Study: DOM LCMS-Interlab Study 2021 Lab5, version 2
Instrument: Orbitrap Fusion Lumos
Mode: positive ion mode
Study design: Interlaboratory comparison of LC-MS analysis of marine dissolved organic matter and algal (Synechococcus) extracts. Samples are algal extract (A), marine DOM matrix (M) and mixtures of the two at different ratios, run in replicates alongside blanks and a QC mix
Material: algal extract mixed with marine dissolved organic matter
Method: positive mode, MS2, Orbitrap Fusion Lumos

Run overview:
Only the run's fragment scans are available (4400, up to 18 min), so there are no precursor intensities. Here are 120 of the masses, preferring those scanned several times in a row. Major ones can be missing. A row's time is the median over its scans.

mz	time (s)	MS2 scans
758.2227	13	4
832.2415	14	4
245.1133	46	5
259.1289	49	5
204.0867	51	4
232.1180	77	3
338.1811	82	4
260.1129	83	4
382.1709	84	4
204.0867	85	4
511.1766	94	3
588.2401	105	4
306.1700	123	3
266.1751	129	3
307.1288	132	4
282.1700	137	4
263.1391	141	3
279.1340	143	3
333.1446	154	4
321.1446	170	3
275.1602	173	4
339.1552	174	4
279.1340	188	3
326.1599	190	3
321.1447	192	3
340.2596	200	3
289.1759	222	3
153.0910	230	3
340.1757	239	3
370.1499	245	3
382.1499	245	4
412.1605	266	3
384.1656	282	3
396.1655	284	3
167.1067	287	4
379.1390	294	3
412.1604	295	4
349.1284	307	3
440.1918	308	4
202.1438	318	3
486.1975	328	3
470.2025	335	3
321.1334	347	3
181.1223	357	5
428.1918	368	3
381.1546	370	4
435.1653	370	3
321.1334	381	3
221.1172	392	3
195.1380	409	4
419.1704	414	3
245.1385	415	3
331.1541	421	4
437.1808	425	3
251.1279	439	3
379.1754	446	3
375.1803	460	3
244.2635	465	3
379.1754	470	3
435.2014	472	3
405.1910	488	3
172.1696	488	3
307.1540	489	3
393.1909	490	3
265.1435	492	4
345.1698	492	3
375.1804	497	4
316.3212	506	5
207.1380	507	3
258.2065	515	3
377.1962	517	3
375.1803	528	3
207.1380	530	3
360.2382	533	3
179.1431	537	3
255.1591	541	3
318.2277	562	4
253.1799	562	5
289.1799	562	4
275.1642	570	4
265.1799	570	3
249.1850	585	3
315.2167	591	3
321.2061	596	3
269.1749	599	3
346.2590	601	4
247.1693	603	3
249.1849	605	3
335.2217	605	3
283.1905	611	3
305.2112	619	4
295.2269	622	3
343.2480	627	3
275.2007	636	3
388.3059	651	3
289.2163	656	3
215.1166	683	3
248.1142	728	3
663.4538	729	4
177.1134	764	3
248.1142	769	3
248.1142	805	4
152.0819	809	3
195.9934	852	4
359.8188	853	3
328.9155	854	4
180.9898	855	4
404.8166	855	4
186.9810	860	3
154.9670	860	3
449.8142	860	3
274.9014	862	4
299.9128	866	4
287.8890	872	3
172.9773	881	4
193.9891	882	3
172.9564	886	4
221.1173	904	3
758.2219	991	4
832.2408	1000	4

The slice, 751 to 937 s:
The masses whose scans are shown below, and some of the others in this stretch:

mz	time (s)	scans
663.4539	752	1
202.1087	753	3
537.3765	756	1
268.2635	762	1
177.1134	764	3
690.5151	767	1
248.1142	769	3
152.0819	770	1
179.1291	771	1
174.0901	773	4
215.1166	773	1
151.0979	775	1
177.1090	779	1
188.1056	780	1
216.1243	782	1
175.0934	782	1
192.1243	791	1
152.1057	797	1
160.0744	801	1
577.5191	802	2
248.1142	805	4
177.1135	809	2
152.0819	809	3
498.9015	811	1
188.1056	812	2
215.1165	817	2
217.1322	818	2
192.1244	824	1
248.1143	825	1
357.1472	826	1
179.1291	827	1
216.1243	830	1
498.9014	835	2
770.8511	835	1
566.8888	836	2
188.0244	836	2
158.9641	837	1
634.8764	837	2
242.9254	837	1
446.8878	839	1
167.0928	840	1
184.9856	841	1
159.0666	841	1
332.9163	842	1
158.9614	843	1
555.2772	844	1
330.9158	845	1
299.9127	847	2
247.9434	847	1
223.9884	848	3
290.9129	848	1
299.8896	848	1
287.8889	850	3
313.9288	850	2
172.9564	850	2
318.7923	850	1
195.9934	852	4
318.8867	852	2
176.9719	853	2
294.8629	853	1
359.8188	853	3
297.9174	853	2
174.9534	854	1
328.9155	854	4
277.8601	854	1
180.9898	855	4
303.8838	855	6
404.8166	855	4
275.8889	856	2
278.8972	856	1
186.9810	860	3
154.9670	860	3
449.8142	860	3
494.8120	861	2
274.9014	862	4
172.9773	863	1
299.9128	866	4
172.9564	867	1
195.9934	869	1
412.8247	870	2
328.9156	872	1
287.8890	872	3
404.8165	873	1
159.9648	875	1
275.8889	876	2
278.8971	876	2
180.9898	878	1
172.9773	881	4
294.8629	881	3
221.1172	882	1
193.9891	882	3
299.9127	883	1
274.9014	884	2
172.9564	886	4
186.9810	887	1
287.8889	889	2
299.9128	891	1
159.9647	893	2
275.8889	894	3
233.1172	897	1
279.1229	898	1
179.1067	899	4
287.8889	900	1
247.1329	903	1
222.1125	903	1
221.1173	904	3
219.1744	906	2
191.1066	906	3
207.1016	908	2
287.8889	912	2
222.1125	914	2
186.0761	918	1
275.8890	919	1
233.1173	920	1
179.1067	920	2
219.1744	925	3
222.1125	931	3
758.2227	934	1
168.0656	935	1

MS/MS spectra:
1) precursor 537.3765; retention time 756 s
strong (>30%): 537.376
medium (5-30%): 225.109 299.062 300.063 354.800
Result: Composition C29H54NaO7+; not identified further. This ion alone may not settle the call.

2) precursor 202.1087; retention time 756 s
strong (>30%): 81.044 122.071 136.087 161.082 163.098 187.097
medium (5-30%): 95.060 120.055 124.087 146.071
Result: Composition C10H12N5+; not identified further. A better scan would help confirm this.
Annotated peaks:
81.044 C4H5N2+ (C6H7N3 lost)
95.060 C5H7N2+ (C5H5N3 lost)
120.055 C6H6N3+ (C4H6N2 lost)
122.071 C6H8N3+ (C4H4N2 lost)
124.087 C6H10N3+ (C4H2N2 lost)
136.087 C7H10N3+ (C3H2N2 lost)
146.071 C8H8N3+ (C2H4N2 lost)
161.082 C8H9N4+ (C2H3N lost)
163.098 C8H11N4+ (C2HN lost)

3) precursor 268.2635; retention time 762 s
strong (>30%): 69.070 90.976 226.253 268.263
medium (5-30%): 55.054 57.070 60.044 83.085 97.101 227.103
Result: Ion formula probably C17H34NO+.
Annotated peaks:
55.054 C4H7+
57.070 C4H9+
60.044 C2H6NO+
69.070 C5H9+ (C12H25NO lost)
83.085 C6H11+ (C11H23NO lost)
97.101 C7H13+ (C10H21NO lost)
226.253 C15H32N+ (C2H2O lost)
268.263 C17H34NO+ (precursor)
Structure candidates for C17H33NO [M+H]+, most likely first:
N-[(E)-pentadec-2-enyl]acetamide, CCCCCCCCCCCCC=CCNC(C)=O (20%)
other (80%)

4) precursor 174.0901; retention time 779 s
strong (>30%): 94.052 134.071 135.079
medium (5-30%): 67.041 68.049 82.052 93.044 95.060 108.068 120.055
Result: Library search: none. No formula scored well. Small ions: 134.071 C7H8N3+, 120.055 C6H6N3+, 68.049 C4H6N+.

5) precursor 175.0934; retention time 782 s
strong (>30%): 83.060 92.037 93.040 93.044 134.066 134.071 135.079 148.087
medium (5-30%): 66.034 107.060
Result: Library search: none. No formula scored well. Small ions: 107.060 C6H7N2+, 93.044 C5H5N2+, 83.060 C4H7N2+, 66.034 C4H4N+.

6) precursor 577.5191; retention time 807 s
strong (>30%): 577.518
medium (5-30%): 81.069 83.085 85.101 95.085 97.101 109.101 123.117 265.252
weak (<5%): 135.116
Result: Likely formula C37H70O5 ([M+H-H2O]+, ion C37H69O4+). Likely class: Glycerolipids.
Annotated peaks:
81.069 C6H9+
83.085 C6H11+
85.101 C6H13+
95.085 C7H11+
97.101 C7H13+
109.101 C8H13+
123.117 C9H15+
135.116 C10H15+
265.252 C18H33O+
577.518 C37H69O4+ (precursor)

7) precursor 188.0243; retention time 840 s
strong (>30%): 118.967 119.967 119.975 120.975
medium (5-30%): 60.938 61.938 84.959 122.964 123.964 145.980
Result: Likely inorganic or metal-containing ion.

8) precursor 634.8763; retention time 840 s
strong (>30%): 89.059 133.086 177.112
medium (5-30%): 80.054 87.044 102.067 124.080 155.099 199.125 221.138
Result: Likely salt cluster ion. A better scan would help confirm this.

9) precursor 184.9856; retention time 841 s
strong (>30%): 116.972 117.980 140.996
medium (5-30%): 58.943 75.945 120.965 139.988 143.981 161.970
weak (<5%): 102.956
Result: Likely inorganic or metal-containing ion.

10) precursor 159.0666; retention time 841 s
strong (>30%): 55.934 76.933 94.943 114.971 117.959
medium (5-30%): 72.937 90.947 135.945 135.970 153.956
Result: Likely inorganic or metal-containing ion.

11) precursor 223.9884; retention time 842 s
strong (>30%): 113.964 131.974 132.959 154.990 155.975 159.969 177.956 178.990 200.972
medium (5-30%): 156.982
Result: Likely inorganic or metal-containing ion.

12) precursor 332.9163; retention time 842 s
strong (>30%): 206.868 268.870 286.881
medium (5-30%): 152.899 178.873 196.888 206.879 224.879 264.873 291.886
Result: Likely inorganic or metal-containing ion.

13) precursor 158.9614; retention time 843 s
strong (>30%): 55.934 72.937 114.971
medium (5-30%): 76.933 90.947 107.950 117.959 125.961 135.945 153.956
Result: Likely salt cluster ion.

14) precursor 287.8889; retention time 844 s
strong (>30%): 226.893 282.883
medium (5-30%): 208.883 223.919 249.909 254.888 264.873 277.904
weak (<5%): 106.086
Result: Likely inorganic or metal-containing ion.

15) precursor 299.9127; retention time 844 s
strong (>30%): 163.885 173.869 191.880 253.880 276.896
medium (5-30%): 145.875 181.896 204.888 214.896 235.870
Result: Likely inorganic or metal-containing ion.

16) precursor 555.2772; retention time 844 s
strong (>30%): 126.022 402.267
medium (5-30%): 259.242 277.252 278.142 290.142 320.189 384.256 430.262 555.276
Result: Likely formula C24H46N2O8S2 ([M+H]+, ion C24H47N2O8S2+).
Annotated peaks:
126.022 C2H8NO3S+
259.242 C19H31+
277.252 C19H33O+
278.142 C12H24NO4S+
290.142 C13H24NO4S+
320.189 C15H30NO4S+
384.256 C21H38NO3S+ (C3H9NO5S lost)
402.267 C21H40NO4S+ (C3H7NO4S lost)
430.262 C22H40NO5S+ (C2H7NO3S lost)
555.276 C24H47N2O8S2+ (precursor)

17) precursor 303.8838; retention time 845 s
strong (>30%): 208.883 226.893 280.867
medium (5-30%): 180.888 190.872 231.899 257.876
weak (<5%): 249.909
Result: Likely inorganic or metal-containing ion.

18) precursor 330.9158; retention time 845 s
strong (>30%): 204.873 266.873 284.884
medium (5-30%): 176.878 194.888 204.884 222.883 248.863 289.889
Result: Likely inorganic or metal-containing ion.

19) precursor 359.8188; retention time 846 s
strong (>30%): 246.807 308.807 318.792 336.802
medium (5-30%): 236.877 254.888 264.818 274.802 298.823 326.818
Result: Likely inorganic or metal-containing ion.

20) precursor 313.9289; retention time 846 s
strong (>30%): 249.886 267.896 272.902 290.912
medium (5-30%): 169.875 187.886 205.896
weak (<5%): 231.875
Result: Likely inorganic or metal-containing ion.

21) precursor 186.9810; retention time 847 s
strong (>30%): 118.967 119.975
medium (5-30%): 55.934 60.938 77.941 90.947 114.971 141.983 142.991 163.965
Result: Likely inorganic or metal-containing ion.

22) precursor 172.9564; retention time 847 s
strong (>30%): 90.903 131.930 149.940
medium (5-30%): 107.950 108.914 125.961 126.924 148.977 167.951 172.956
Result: Likely inorganic or metal-containing ion.

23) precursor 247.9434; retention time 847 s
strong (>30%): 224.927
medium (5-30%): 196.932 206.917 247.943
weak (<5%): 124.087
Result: Likely inorganic or metal-containing ion.

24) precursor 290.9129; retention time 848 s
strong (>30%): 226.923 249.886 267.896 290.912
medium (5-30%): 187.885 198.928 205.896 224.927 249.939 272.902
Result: Likely inorganic or metal-containing ion.

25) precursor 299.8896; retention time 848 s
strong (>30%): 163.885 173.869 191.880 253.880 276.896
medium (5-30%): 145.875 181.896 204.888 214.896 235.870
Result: Likely inorganic or metal-containing ion.

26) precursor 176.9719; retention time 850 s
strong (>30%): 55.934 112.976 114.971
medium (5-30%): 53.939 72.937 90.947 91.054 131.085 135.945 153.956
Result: Likely inorganic or metal-containing ion.

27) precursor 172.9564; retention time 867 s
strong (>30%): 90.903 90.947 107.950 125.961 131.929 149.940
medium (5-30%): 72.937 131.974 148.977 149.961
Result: Likely inorganic or metal-containing ion.

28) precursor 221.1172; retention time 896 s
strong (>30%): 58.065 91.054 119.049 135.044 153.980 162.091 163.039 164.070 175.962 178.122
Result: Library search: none. No formula scored well. Small ions: 91.054 C7H7+, 58.065 C3H8N+. Often a marker: 91.054 (benzyl or tropylium); isomers are possible.

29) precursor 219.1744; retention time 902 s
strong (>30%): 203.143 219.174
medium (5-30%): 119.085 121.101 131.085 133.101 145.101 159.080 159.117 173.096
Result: Composition C15H23O+; not identified further.
Annotated peaks:
119.085 C9H11+ (C6H12O lost)
121.101 C9H13+ (C6H10O lost)
131.085 C10H11+ (C5H12O lost)
133.101 C10H13+ (C5H10O lost)
145.101 C11H13+ (C4H10O lost)
159.117 C12H15+ (C3H8O lost)
203.143 C14H19O+ (CH4 lost)
219.174 C15H23O+ (precursor)

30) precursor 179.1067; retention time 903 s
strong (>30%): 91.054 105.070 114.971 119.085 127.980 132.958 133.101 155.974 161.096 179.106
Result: Composition C11H15O2+; not identified further.
Annotated peaks:
91.054 C7H7+ (C4H8O2 lost)
105.070 C8H9+ (C3H6O2 lost)
119.085 C9H11+ (C2H4O2 lost)
133.101 C10H13+ (CH2O2 lost)
161.096 C11H13O+ (H2O lost)
179.106 C11H15O2+ (precursor)

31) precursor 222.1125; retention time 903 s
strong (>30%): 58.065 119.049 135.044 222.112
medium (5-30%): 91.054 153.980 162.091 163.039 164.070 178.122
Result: Composition C12H16NO3+; not identified further.
Annotated peaks:
58.065 C3H8N+ (C9H8O3 lost)
91.054 C7H7+ (C5H9NO3 lost)
119.049 C8H7O+ (C4H9NO2 lost)
135.044 C8H7O2+ (C4H9NO lost)
162.091 C10H12NO+ (C2H4O2 lost)
163.039 C9H7O3+ (C3H9N lost)
164.070 C9H10NO2+ (C3H6O lost)
178.122 C11H16NO+ (CO2 lost)
222.112 C12H16NO3+ (precursor)

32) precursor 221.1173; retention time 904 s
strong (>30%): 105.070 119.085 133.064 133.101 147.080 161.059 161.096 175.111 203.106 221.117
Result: Likely formula C13H16O3 ([M+H]+, ion C13H17O3+).
Annotated peaks:
105.070 C8H9+ (C5H8O3 lost)
119.085 C9H11+ (C4H6O3 lost)
133.064 C9H9O+ (C4H8O2 lost)
133.101 C10H13+ (C3H4O3 lost)
147.080 C10H11O+ (C3H6O2 lost)
161.059 C10H9O2+ (C3H8O lost)
161.096 C11H13O+ (C2H4O2 lost)
175.111 C12H15O+ (CH2O2 lost)
203.106 C13H15O2+ (H2O lost)
221.117 C13H17O3+ (precursor)

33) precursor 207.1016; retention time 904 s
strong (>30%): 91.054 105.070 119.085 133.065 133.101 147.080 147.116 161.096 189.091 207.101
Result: Composition C12H15O3+; not identified further.
Annotated peaks:
91.054 C7H7+ (C5H8O3 lost)
105.070 C8H9+ (C4H6O3 lost)
119.085 C9H11+ (C3H4O3 lost)
133.065 C9H9O+ (C3H6O2 lost)
133.101 C10H13+ (C2H2O3 lost)
147.080 C10H11O+ (C2H4O2 lost)
161.096 C11H13O+ (CH2O2 lost)
189.091 C12H13O2+ (H2O lost)
207.101 C12H15O3+ (precursor)

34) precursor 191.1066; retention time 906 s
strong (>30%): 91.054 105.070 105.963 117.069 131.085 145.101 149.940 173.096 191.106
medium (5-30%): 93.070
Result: Composition C12H15O2+; not identified further.
Annotated peaks:
91.054 C7H7+ (C5H8O2 lost)
93.070 C7H9+ (C5H6O2 lost)
105.070 C8H9+ (C4H6O2 lost)
117.069 C9H9+ (C3H6O2 lost)
131.085 C10H11+ (C2H4O2 lost)
145.101 C11H13+ (CH2O2 lost)
173.096 C12H13O+ (H2O lost)
191.106 C12H15O2+ (precursor)

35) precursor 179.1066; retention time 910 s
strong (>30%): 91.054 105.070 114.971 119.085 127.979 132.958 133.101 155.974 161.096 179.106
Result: Composition C11H15O2+; not identified further.
Annotated peaks:
91.054 C7H7+ (C4H8O2 lost)
105.070 C8H9+ (C3H6O2 lost)
119.085 C9H11+ (C2H4O2 lost)
133.101 C10H13+ (CH2O2 lost)
161.096 C11H13O+ (H2O lost)
179.106 C11H15O2+ (precursor)

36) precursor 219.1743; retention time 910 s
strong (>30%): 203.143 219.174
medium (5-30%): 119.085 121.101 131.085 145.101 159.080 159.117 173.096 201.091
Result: Composition C15H23O+; not identified further.
Annotated peaks:
119.085 C9H11+ (C6H12O lost)
121.101 C9H13+ (C6H10O lost)
131.085 C10H11+ (C5H12O lost)
145.101 C11H13+ (C4H10O lost)
159.117 C12H15+ (C3H8O lost)
203.143 C14H19O+ (CH4 lost)
219.174 C15H23O+ (precursor)

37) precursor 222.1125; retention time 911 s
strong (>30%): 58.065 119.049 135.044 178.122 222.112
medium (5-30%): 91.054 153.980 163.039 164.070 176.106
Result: Composition C12H16NO3+; not identified further.
Annotated peaks:
58.065 C3H8N+ (C9H8O3 lost)
91.054 C7H7+ (C5H9NO3 lost)
119.049 C8H7O+ (C4H9NO2 lost)
135.044 C8H7O2+ (C4H9NO lost)
163.039 C9H7O3+ (C3H9N lost)
164.070 C9H10NO2+ (C3H6O lost)
176.106 C11H14NO+ (CH2O2 lost)
178.122 C11H16NO+ (CO2 lost)
222.112 C12H16NO3+ (precursor)

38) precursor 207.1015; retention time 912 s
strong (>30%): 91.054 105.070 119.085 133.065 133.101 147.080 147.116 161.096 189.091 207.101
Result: Level 3: related to the [M+H-2H2O]+ ion of Dihydroartemisinin, CC1CCC2C(C)C(O)OC3OC4(C)CCC1C32OO4, with -C3H6 (-42.0470 Da). That gives C12H15O3+. The scaffold is a hypothesis.
Annotated peaks:
91.054 C7H7+ (C5H8O3 lost)
105.070 C8H9+ (C4H6O3 lost)
119.085 C9H11+ (C3H4O3 lost)
133.065 C9H9O+ (C3H6O2 lost)
133.101 C10H13+ (C2H2O3 lost)
147.080 C10H11O+ (C2H4O2 lost)
161.096 C11H13O+ (CH2O2 lost)
189.091 C12H13O2+ (H2O lost)
207.101 C12H15O3+ (precursor)

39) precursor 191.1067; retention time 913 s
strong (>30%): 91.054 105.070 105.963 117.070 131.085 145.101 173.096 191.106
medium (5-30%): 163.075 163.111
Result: Composition C12H15O2+; not identified further.
Annotated peaks:
91.054 C7H7+ (C5H8O2 lost)
105.070 C8H9+ (C4H6O2 lost)
117.070 C9H9+ (C3H6O2 lost)
131.085 C10H11+ (C2H4O2 lost)
145.101 C11H13+ (CH2O2 lost)
163.075 C10H11O2+ (C2H4 lost)
163.111 C11H15O+ (CO lost)
173.096 C12H13O+ (H2O lost)
191.106 C12H15O2+ (precursor)

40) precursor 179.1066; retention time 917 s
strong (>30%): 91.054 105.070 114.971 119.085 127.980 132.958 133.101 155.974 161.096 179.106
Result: Composition C11H15O2+; not identified further.
Annotated peaks:
91.054 C7H7+ (C4H8O2 lost)
105.070 C8H9+ (C3H6O2 lost)
119.085 C9H11+ (C2H4O2 lost)
133.101 C10H13+ (CH2O2 lost)
161.096 C11H13O+ (H2O lost)
179.106 C11H15O2+ (precursor)

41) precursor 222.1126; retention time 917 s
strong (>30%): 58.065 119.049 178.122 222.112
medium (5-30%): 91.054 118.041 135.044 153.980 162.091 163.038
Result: Composition C12H16NO3+; not identified further.
Annotated peaks:
58.065 C3H8N+ (C9H8O3 lost)
91.054 C7H7+ (C5H9NO3 lost)
118.041 C8H6O+•
119.049 C8H7O+ (C4H9NO2 lost)
135.044 C8H7O2+ (C4H9NO lost)
162.091 C10H12NO+ (C2H4O2 lost)
163.038 C9H7O3+ (C3H9N lost)
178.122 C11H16NO+ (CO2 lost)
222.112 C12H16NO3+ (precursor)

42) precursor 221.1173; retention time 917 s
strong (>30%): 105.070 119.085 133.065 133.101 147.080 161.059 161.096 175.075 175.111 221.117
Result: Composition C13H17O3+; not identified further.
Annotated peaks:
105.070 C8H9+ (C5H8O3 lost)
119.085 C9H11+ (C4H6O3 lost)
133.065 C9H9O+ (C4H8O2 lost)
133.101 C10H13+ (C3H4O3 lost)
147.080 C10H11O+ (C3H6O2 lost)
161.059 C10H9O2+ (C3H8O lost)
161.096 C11H13O+ (C2H4O2 lost)
175.075 C11H11O2+ (C2H6O lost)
175.111 C12H15O+ (CH2O2 lost)
221.117 C13H17O3+ (precursor)

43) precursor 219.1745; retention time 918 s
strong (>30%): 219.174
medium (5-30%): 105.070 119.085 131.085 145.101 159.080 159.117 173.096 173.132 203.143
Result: Composition C15H23O+; not identified further.
Annotated peaks:
105.070 C8H9+ (C7H14O lost)
119.085 C9H11+ (C6H12O lost)
131.085 C10H11+ (C5H12O lost)
145.101 C11H13+ (C4H10O lost)
159.117 C12H15+ (C3H8O lost)
173.132 C13H17+ (C2H6O lost)
203.143 C14H19O+ (CH4 lost)
219.174 C15H23O+ (precursor)

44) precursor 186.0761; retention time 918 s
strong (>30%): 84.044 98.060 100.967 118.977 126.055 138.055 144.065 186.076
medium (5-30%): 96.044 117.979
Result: Composition C8H12NO4+; not identified further.
Annotated peaks:
84.044 C4H6NO+ (C4H6O3 lost)
96.044 C5H6NO+ (C3H6O3 lost)
98.060 C5H8NO+ (C3H4O3 lost)
126.055 C6H8NO2+ (C2H4O2 lost)
138.055 C7H8NO2+ (CH4O2 lost)
144.065 C6H10NO3+ (C2H2O lost)
186.076 C8H12NO4+ (precursor)
Structure candidates for C8H13NO5 [M+H-H2O]+, most likely first:
CC(=O)NC1C2OCC(O2)C(O)C1O (12%)
other (88%)

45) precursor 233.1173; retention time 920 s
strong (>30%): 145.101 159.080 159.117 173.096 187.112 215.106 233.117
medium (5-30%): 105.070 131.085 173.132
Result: Composition C14H17O3+; not identified further.
Annotated peaks:
105.070 C8H9+ (C6H8O3 lost)
131.085 C10H11+ (C4H6O3 lost)
145.101 C11H13+ (C3H4O3 lost)
159.080 C11H11O+ (C3H6O2 lost)
159.117 C12H15+ (C2H2O3 lost)
173.096 C12H13O+ (C2H4O2 lost)
187.112 C13H15O+ (CH2O2 lost)
215.106 C14H15O2+ (H2O lost)
233.117 C14H17O3+ (precursor)

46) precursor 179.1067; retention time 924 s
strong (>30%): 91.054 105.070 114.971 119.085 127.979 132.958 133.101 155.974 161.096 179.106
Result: Composition C11H15O2+; not identified further.
Annotated peaks:
91.054 C7H7+ (C4H8O2 lost)
105.070 C8H9+ (C3H6O2 lost)
119.085 C9H11+ (C2H4O2 lost)
133.101 C10H13+ (CH2O2 lost)
161.096 C11H13O+ (H2O lost)
179.106 C11H15O2+ (precursor)

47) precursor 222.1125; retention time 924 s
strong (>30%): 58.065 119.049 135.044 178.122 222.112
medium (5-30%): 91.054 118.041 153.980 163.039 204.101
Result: Composition C12H16NO3+; not identified further.
Annotated peaks:
58.065 C3H8N+ (C9H8O3 lost)
91.054 C7H7+ (C5H9NO3 lost)
118.041 C8H6O+•
119.049 C8H7O+ (C4H9NO2 lost)
135.044 C8H7O2+ (C4H9NO lost)
163.039 C9H7O3+ (C3H9N lost)
178.122 C11H16NO+ (CO2 lost)
204.101 C12H14NO2+ (H2O lost)
222.112 C12H16NO3+ (precursor)

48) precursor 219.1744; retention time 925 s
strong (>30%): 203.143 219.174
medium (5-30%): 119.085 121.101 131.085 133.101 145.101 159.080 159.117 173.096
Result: Composition C15H23O+; not identified further.
Annotated peaks:
119.085 C9H11+ (C6H12O lost)
121.101 C9H13+ (C6H10O lost)
131.085 C10H11+ (C5H12O lost)
133.101 C10H13+ (C5H10O lost)
145.101 C11H13+ (C4H10O lost)
159.117 C12H15+ (C3H8O lost)
203.143 C14H19O+ (CH4 lost)
219.174 C15H23O+ (precursor)

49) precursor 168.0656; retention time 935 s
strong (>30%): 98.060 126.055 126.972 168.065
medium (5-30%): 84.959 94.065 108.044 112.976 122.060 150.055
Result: Likely formula C8H9NO3 ([M+H]+, ion C8H10NO3+).
Annotated peaks:
94.065 C6H8N+ (C2H2O3 lost)
98.060 C5H8NO+ (C3H2O2 lost)
108.044 C6H6NO+ (C2H4O2 lost)
122.060 C7H8NO+ (CH2O2 lost)
126.055 C6H8NO2+ (C2H2O lost)
150.055 C8H8NO2+ (H2O lost)
168.065 C8H10NO3+ (precursor)

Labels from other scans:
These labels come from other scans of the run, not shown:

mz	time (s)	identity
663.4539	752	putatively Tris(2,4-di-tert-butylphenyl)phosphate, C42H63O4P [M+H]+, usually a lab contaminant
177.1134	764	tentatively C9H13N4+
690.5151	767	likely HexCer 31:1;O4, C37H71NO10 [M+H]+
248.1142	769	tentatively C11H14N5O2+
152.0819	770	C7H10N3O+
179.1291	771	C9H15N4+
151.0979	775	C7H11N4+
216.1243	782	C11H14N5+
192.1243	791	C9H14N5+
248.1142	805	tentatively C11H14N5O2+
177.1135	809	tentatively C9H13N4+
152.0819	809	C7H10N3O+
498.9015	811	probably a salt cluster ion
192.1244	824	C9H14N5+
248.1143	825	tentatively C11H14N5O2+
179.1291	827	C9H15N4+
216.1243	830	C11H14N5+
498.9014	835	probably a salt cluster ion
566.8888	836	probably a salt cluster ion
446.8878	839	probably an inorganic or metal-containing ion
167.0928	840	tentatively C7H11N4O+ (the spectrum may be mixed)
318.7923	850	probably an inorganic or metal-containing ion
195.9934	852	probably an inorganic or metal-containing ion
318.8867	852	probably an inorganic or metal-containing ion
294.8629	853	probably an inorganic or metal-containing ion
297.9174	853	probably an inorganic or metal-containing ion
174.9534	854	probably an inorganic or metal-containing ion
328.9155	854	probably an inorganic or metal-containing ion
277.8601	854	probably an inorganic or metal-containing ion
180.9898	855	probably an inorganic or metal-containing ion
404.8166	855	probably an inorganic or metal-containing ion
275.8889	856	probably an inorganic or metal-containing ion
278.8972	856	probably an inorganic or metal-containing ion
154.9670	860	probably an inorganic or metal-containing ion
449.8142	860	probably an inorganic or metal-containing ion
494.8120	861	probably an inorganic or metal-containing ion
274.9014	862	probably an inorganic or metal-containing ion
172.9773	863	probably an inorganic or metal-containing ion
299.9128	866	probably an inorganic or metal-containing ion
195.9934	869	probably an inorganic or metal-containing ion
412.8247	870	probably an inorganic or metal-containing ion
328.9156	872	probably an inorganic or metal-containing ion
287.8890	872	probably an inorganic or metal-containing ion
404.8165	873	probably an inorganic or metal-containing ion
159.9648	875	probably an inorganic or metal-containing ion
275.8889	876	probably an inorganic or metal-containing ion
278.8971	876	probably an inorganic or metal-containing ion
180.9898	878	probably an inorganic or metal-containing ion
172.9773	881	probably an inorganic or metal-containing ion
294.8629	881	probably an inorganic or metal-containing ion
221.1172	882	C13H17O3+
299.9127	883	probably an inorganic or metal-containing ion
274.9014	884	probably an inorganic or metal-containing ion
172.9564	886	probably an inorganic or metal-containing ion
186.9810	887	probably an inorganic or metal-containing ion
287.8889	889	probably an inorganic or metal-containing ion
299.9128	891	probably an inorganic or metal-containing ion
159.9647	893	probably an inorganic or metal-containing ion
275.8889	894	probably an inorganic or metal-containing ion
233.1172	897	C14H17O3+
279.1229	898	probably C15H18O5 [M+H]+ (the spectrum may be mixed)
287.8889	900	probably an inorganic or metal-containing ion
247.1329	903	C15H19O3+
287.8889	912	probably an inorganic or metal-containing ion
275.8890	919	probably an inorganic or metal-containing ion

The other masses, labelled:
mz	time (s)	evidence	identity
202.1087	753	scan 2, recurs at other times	probably C10H12N5+ (perhaps background, or a peak's tail)
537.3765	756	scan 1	probably C29H54NaO7+
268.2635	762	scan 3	tentatively C17H34NO+
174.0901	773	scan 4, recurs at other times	no label (perhaps background, or a peak's tail)
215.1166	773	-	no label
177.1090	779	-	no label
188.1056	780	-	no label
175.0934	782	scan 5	no label
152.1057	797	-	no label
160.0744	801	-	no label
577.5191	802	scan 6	probably C37H70O5 [M+H-H2O]+
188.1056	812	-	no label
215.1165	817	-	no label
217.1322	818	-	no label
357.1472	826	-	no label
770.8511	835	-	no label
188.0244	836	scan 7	probably an inorganic or metal-containing ion
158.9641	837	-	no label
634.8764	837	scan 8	probably a salt cluster ion
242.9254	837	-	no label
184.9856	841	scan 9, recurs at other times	probably an inorganic or metal-containing ion (perhaps background, or a peak's tail)
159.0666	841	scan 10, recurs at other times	probably an inorganic or metal-containing ion (perhaps background, or a peak's tail)
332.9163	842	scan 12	probably an inorganic or metal-containing ion
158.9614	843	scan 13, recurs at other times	probably a salt cluster ion (perhaps background, or a peak's tail)
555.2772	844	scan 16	probably C24H46N2O8S2 [M+H]+
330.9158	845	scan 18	probably an inorganic or metal-containing ion
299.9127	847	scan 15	probably an inorganic or metal-containing ion
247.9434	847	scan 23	probably an inorganic or metal-containing ion
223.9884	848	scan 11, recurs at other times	probably an inorganic or metal-containing ion (perhaps background, or a peak's tail)
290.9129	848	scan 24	probably an inorganic or metal-containing ion
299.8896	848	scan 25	probably an inorganic or metal-containing ion
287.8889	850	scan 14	probably an inorganic or metal-containing ion
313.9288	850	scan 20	probably an inorganic or metal-containing ion
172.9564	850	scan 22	probably an inorganic or metal-containing ion
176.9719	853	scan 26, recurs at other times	probably an inorganic or metal-containing ion (perhaps background, or a peak's tail)
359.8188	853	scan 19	probably an inorganic or metal-containing ion
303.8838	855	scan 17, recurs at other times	probably an inorganic or metal-containing ion (perhaps background, or a peak's tail)
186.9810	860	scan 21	probably an inorganic or metal-containing ion
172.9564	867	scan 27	probably an inorganic or metal-containing ion
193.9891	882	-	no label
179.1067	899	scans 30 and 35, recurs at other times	C11H15O2+ (perhaps background, or a peak's tail)
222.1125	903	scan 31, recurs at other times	C12H16NO3+ (perhaps background, or a peak's tail)
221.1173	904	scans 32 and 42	probably C13H16O3 [M+H]+
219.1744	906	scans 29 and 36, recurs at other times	C15H23O+ (perhaps background, or a peak's tail)
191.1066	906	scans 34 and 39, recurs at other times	C12H15O2+ (perhaps background, or a peak's tail)
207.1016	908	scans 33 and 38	C12H15O3+
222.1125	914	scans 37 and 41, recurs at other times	C12H16NO3+ (perhaps background, or a peak's tail)
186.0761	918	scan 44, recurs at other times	C8H12NO4+ (perhaps background, or a peak's tail)
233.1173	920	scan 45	C14H17O3+
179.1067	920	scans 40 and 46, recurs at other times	C11H15O2+ (perhaps background, or a peak's tail)
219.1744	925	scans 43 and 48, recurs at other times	C15H23O+ (perhaps background, or a peak's tail)
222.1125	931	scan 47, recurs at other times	C12H16NO3+ (perhaps background, or a peak's tail)
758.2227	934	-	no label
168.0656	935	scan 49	probably C8H9NO3 [M+H]+